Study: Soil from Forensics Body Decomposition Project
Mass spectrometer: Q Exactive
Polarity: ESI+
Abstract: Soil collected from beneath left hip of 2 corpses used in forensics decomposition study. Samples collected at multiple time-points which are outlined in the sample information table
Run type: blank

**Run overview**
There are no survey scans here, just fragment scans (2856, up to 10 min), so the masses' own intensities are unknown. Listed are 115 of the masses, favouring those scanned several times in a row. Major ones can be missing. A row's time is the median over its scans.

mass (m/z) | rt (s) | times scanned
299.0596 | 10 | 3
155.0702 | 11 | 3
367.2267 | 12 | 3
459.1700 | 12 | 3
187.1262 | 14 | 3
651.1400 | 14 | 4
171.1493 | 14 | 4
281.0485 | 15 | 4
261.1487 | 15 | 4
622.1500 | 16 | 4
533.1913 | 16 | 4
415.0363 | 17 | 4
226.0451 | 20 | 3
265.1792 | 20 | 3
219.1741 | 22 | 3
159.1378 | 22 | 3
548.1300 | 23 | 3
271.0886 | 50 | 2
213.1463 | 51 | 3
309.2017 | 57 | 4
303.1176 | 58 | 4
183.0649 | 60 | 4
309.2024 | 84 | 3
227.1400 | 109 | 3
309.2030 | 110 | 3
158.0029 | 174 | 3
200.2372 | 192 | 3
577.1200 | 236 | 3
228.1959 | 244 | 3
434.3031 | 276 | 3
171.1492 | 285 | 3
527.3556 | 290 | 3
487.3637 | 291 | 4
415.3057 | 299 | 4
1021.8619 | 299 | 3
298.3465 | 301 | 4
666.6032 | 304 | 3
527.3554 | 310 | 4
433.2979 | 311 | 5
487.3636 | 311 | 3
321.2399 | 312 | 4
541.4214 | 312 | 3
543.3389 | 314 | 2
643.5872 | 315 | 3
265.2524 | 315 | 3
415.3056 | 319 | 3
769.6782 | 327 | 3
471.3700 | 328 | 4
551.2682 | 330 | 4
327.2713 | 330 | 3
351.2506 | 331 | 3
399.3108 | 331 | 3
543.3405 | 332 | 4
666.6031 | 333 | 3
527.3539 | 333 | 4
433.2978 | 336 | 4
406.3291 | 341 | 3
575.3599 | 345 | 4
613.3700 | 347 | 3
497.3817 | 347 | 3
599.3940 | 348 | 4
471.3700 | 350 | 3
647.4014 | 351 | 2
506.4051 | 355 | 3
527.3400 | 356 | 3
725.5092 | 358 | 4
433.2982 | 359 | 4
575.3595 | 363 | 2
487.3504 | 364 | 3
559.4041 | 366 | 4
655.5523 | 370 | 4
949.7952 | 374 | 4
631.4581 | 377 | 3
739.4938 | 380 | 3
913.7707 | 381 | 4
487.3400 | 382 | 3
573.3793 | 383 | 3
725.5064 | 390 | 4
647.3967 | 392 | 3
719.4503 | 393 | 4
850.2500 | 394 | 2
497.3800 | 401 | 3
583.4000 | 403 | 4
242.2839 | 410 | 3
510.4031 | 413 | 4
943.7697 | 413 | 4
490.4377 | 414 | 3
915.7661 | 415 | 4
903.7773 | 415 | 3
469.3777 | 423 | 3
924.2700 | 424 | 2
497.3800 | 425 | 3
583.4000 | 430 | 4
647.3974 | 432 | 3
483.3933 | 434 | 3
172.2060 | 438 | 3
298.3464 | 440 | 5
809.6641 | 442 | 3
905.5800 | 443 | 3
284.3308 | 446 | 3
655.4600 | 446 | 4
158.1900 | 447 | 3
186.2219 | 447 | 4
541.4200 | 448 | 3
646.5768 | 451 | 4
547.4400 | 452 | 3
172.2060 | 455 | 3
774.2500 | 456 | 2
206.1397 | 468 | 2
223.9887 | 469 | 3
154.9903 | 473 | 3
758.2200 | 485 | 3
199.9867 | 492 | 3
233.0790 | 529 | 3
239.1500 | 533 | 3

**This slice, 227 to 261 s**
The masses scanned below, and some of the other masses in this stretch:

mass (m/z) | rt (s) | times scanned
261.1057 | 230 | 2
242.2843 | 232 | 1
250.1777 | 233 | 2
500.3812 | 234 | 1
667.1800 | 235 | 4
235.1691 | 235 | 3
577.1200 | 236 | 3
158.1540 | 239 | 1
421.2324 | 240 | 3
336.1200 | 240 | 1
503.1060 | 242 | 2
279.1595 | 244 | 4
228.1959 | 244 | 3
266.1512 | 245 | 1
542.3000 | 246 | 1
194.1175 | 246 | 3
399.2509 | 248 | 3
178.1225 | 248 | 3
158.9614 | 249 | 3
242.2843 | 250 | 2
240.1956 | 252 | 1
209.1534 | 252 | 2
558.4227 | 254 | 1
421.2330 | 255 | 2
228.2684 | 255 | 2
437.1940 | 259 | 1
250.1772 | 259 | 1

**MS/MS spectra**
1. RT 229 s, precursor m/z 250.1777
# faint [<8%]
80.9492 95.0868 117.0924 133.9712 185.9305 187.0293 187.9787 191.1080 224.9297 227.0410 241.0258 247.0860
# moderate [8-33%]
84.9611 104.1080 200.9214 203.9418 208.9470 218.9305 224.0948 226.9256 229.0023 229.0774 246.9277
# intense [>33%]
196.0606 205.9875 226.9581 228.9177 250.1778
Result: Ion formula probably C13H25NNaO2+. Another ion of the same compound would help confirm this. Some main peaks are unassigned, so the spectrum may be mixed.

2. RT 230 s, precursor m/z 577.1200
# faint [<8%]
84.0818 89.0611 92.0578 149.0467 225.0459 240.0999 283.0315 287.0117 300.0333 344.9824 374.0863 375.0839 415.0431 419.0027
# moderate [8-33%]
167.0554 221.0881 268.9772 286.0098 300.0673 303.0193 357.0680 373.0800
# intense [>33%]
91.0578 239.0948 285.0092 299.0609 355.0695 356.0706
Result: Reads as siloxane background ion. Estimated probability 0.95.

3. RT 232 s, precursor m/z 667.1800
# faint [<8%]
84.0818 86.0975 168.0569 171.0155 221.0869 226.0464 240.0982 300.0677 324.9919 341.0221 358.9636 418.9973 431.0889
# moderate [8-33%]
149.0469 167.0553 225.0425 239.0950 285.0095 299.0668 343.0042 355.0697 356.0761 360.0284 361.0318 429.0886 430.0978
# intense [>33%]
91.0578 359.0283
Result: Reads as siloxane background ion. Estimated probability 0.95.

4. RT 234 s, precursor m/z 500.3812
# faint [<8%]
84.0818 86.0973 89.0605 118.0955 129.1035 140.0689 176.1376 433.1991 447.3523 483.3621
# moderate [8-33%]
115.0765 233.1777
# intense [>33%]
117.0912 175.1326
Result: [M+NH4]+ of C24H50O9, probably PPG (8), CC(O)COC(C)COC(C)COC(C)COC(C)COC(C)COC(C)COC(C)CO. Estimated probability 0.75.
Candidates for C24H50O9 [M+NH4]+, with the chance of each: PPG (8), CC(O)COC(C)COC(C)COC(C)COC(C)COC(C)COC(C)COC(C)CO: 75%; OCCCOCCCOCCCOCCCOCCCOCCCOCCCOCCCO: 5%; CC(O)COC(C)COC(C)COC(C)COCC(C)OCC(C)OCC(C)OCC(C)O: 4%; something else: 16%
Assigned peaks: 233.1777 C15H23NO+•; 175.1326 C9H19O3+; 117.0912 C6H13O2+; 115.0765 C6H11O2+

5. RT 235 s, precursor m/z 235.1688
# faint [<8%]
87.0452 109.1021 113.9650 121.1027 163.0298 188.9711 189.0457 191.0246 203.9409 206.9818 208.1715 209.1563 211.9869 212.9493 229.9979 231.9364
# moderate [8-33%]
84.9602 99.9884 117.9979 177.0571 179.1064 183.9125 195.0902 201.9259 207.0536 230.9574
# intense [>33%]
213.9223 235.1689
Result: The ion is C15H23O2+. A better scan would help confirm this.

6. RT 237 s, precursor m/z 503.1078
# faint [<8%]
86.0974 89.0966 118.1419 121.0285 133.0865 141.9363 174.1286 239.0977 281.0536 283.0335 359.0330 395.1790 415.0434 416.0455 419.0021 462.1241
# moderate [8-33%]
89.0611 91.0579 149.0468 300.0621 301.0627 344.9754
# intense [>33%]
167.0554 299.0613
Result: Reads as siloxane background ion. Estimated probability 0.95.

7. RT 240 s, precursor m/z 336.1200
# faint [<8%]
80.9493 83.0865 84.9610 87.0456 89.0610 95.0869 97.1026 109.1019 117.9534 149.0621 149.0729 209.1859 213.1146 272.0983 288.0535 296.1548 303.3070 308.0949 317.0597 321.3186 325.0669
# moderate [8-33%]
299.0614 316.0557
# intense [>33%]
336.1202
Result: Fragments with one fitting formula: 109.1019 C8H13+, 83.0865 C6H11+. No confident formula. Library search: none.

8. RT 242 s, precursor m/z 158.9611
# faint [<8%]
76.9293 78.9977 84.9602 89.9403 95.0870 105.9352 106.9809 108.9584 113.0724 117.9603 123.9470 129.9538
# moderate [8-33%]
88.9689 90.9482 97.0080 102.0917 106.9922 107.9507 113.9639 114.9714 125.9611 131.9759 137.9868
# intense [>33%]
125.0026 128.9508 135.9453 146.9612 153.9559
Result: Reads as inorganic or metal-containing ion. Estimated probability 0.80.

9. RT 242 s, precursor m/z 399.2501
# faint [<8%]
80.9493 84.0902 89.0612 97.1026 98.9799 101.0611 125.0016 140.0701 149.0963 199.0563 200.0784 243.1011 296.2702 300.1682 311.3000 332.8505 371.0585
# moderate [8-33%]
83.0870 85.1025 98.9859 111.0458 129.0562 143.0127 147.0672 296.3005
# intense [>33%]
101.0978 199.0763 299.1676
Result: The ion is C18H40O7P+. Another ion of the same compound would help confirm this. Some main peaks are unassigned, so the spectrum may be mixed.

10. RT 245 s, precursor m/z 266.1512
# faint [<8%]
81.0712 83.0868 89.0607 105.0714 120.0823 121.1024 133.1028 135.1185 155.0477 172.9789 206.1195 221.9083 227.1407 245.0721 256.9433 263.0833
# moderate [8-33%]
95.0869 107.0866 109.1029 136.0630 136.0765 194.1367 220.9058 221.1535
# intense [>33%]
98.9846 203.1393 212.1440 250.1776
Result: The ion is C13H25KNO2+. Another ion of the same compound would help confirm this.

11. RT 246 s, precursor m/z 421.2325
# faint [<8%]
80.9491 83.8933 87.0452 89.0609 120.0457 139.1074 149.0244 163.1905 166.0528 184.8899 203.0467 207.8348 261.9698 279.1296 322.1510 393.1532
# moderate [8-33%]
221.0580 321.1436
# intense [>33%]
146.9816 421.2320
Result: Ion C18H39NaO7P+, likely [M+Na]+ of C18H39O7P; structure open. Estimated probability 0.97.
Assigned peaks: 421.2320 precursor; 321.1436 C12H27NaO6P+ (loss of C6H12O); 146.9816 C2H5NaO4P+; 87.0452 C4H7O2+

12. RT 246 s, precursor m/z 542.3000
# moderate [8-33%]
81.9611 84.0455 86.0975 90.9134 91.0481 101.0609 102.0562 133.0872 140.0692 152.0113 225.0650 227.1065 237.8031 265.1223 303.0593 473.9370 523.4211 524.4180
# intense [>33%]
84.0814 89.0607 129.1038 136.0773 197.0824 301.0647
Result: Fragments with one fitting formula: 89.0607 C4H9O2+, 84.0814 C5H10N+. Commonly read as 89.0607 (polyethylene glycol unit), 84.0814 (lysine or pipecolate immonium), though other structures fit. No confident formula. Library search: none.

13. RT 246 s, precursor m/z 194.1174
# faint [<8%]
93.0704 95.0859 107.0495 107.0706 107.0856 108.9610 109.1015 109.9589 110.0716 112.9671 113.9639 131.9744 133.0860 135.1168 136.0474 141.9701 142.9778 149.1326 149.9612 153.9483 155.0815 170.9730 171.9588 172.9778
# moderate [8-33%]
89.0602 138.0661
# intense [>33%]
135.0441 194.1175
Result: The ion is C11H16NO2+. Estimated probability 0.99.
Assigned peaks: 194.1175 precursor; 135.0441 C8H7O2+ (loss of C3H9N); 109.1015 C8H13+ (loss of C3H3NO2); 107.0495 C7H7O+ (loss of C4H9NO)

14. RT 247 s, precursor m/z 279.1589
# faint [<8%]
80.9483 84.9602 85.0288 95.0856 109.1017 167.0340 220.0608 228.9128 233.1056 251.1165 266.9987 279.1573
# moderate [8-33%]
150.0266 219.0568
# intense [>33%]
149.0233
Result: [M+H]+ of C16H22O4; a weak lead is Dibutyl phthalate, CCCCOC(=O)c1ccccc1C(=O)OCCCC or something close to it. Estimated probability 0.60.
Assigned peaks: 279.1573 precursor; 149.0233 C8H5O3+ (loss of C8H18O)

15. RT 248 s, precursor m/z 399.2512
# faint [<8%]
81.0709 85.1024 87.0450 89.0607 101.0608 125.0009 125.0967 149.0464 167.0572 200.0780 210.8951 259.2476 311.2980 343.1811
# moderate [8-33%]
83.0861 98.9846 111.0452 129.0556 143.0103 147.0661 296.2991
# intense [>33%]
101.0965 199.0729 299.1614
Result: C18H39O7P, [M+H]+: Tri(butoxyethyl)phosphate or an isomer (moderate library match). CCCCOCCOP(=O)(OCCOCCCC)OCCOCCCC.
Assigned peaks: 299.1614 C12H28O6P+ (loss of C6H12O); 199.0729 C6H16O5P+; 143.0103 C2H8O5P+; 125.0009 C2H6O4P+; 101.0965 C6H13O+; 98.9846 H4O4P+; 83.0861 C6H11+

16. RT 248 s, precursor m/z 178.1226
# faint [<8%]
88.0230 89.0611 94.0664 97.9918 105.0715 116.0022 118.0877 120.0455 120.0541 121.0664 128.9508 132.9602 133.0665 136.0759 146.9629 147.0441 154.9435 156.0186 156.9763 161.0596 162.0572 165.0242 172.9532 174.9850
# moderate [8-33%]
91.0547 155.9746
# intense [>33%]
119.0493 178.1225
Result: The ion is C11H16NO+. Estimated probability 1.00.
Assigned peaks: 178.1225 precursor; 136.0759 C8H10NO+ (loss of C3H6); 119.0493 C8H7O+ (loss of C3H9N); 91.0547 C7H7+ (loss of C4H9NO)

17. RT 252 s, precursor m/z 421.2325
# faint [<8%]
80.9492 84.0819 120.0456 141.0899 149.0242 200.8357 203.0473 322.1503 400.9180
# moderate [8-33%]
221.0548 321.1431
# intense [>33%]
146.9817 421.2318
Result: Ion C18H39NaO7P+, likely [M+Na]+ of C18H39O7P; structure open. Estimated probability 0.99. Likely class: Organic phosphoric acids and derivatives.
Assigned peaks: 421.2318 precursor; 321.1431 C12H27NaO6P+ (loss of C6H12O); 221.0548 C6H15NaO5P+; 146.9817 C2H5NaO4P+

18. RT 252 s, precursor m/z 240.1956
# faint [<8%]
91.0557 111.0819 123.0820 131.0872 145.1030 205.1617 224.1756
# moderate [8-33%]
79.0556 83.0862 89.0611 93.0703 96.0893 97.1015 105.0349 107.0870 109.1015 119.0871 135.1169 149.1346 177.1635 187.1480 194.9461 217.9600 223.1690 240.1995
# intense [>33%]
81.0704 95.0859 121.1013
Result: The ion is C14H26NO2+. Estimated probability 0.99.
Assigned peaks: 223.1690 C14H23O2+ (loss of NH3); 187.1480 C14H19+ (loss of 2 H2O + NH3); 177.1635 C13H21+ (loss of CH5NO2); 135.1169 C10H15+ (loss of C4H11NO2); 121.1013 C9H13+ (loss of C5H13NO2); 109.1015 C8H13+ (loss of C6H13NO2); 97.1015 C7H13+ (loss of C7H13NO2); 95.0859 C7H11+ (loss of C7H15NO2); 93.0703 C7H9+ (loss of C7H17NO2); 83.0862 C6H11+ (loss of C8H15NO2); 81.0704 C6H9+ (loss of C8H17NO2)

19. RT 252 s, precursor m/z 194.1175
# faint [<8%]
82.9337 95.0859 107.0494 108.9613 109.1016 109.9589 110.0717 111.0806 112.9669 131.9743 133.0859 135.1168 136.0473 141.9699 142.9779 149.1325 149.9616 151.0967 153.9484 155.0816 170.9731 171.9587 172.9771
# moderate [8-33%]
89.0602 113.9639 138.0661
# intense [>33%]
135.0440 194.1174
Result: The ion is C11H16NO2+. Estimated probability 0.99.
Assigned peaks: 194.1174 precursor; 135.0440 C8H7O2+ (loss of C3H9N); 109.1016 C8H13+ (loss of C3H3NO2); 107.0494 C7H7O+ (loss of C4H9NO)

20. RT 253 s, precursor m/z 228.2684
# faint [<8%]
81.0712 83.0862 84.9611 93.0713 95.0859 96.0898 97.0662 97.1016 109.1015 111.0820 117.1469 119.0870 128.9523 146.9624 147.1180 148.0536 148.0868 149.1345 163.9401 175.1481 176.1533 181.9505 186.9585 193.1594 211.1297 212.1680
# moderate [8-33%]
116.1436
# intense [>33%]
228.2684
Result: The ion is C15H34N+. Estimated probability 0.97.
Assigned peaks: 228.2684 precursor; 116.1436 C7H18N+ (loss of C8H16); 97.1016 C7H13+; 83.0862 C6H11+

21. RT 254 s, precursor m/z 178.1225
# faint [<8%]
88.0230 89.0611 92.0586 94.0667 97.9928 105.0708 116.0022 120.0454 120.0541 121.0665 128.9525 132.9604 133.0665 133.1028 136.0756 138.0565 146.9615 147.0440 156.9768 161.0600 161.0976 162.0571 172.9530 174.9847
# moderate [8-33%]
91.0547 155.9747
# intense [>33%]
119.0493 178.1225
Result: The ion is C11H16NO+. Estimated probability 1.00.
Candidates for C11H16NO [M]+, with the chance of each: trimethyl(phenacyl)azanium, C[N+](C)(C)CC(=O)c1ccccc1: 15%; [(E)-2-(4-hydroxyphenyl)ethenyl]-trimethylazanium, C[N+](C)(C)C=Cc1ccc(O)cc1: 5%; trimethyl-(4-methylbenzoyl)azanium, Cc1ccc(C(=O)[N+](C)(C)C)cc1: 3%; something else: 77%
Assigned peaks: 178.1225 precursor; 136.0756 C8H10NO+ (loss of C3H6); 119.0493 C8H7O+ (loss of C3H9N); 91.0547 C7H7+ (loss of C4H9NO)

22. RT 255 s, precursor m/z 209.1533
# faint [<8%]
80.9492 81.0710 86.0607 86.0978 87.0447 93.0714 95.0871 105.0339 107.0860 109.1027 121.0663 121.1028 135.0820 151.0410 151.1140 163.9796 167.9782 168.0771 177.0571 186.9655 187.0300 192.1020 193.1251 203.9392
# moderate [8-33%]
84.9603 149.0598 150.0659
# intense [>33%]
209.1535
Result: Fragments with one fitting formula: 107.0860 C8H11+, 87.0447 C4H7O2+. No confident formula. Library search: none.

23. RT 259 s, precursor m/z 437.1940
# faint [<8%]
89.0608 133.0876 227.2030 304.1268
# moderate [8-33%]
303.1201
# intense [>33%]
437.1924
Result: Ion formula probably C24H30NaO6+. Estimated probability 0.79.
Candidates for C24H30O6 [M+Na]+, with the chance of each: Dimethyldibenzylidene sorbitol, Cc1ccc(C2OC3COC(c4ccc(C)c(C)c4)OC3C(C(O)CO)O2)cc1C: 30%; CCc1ccc(C2OC3COC(c4ccc(CC)cc4)OC3C(C(O)CO)O2)cc1: 8%; something else: 62%
Assigned peaks: 437.1924 precursor; 303.1201 C15H20NaO5+ (loss of C9H10O)

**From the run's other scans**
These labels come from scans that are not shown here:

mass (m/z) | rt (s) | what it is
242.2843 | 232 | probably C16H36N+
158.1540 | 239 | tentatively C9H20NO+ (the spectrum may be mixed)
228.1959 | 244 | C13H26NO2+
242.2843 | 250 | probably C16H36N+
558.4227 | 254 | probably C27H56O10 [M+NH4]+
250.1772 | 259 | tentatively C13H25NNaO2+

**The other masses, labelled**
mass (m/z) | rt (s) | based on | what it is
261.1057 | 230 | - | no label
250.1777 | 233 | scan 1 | tentatively C13H25NNaO2+ (the spectrum may be mixed)
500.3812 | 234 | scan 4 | likely PPG (8), C24H50O9 [M+NH4]+, usually a lab contaminant
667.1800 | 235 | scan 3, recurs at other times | probably a siloxane background ion (perhaps background, or a peak's tail)
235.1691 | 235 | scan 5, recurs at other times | probably C15H23O2+ (perhaps background, or a peak's tail)
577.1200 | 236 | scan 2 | probably a siloxane background ion
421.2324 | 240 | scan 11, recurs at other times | probably C18H39O7P [M+Na]+ (perhaps background, or a peak's tail)
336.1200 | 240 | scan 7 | no label
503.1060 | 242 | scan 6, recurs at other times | probably a siloxane background ion (perhaps background, or a peak's tail)
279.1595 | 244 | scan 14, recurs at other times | tentatively Dibutyl phthalate or an isomer, C16H22O4 [M+H]+, usually a lab contaminant (perhaps background, or a peak's tail)
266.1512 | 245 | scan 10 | probably C13H25KNO2+
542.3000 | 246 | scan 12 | no label
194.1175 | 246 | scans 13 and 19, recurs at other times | C11H16NO2+ (perhaps background, or a peak's tail)
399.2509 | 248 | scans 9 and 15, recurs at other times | tentatively Tri(butoxyethyl)phosphate or an isomer, C18H39O7P [M+H]+, usually a lab contaminant (perhaps background, or a peak's tail)
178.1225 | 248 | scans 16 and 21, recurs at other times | C11H16NO+ (perhaps background, or a peak's tail)
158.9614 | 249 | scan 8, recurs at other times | probably an inorganic or metal-containing ion (perhaps background, or a peak's tail)
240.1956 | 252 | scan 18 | C14H26NO2+
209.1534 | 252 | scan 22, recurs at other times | no label (perhaps background, or a peak's tail)
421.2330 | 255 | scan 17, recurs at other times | probably C18H39O7P [M+Na]+ (perhaps background, or a peak's tail)
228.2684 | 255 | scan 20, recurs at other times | C15H34N+ (perhaps background, or a peak's tail)
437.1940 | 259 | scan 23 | tentatively C24H30NaO6+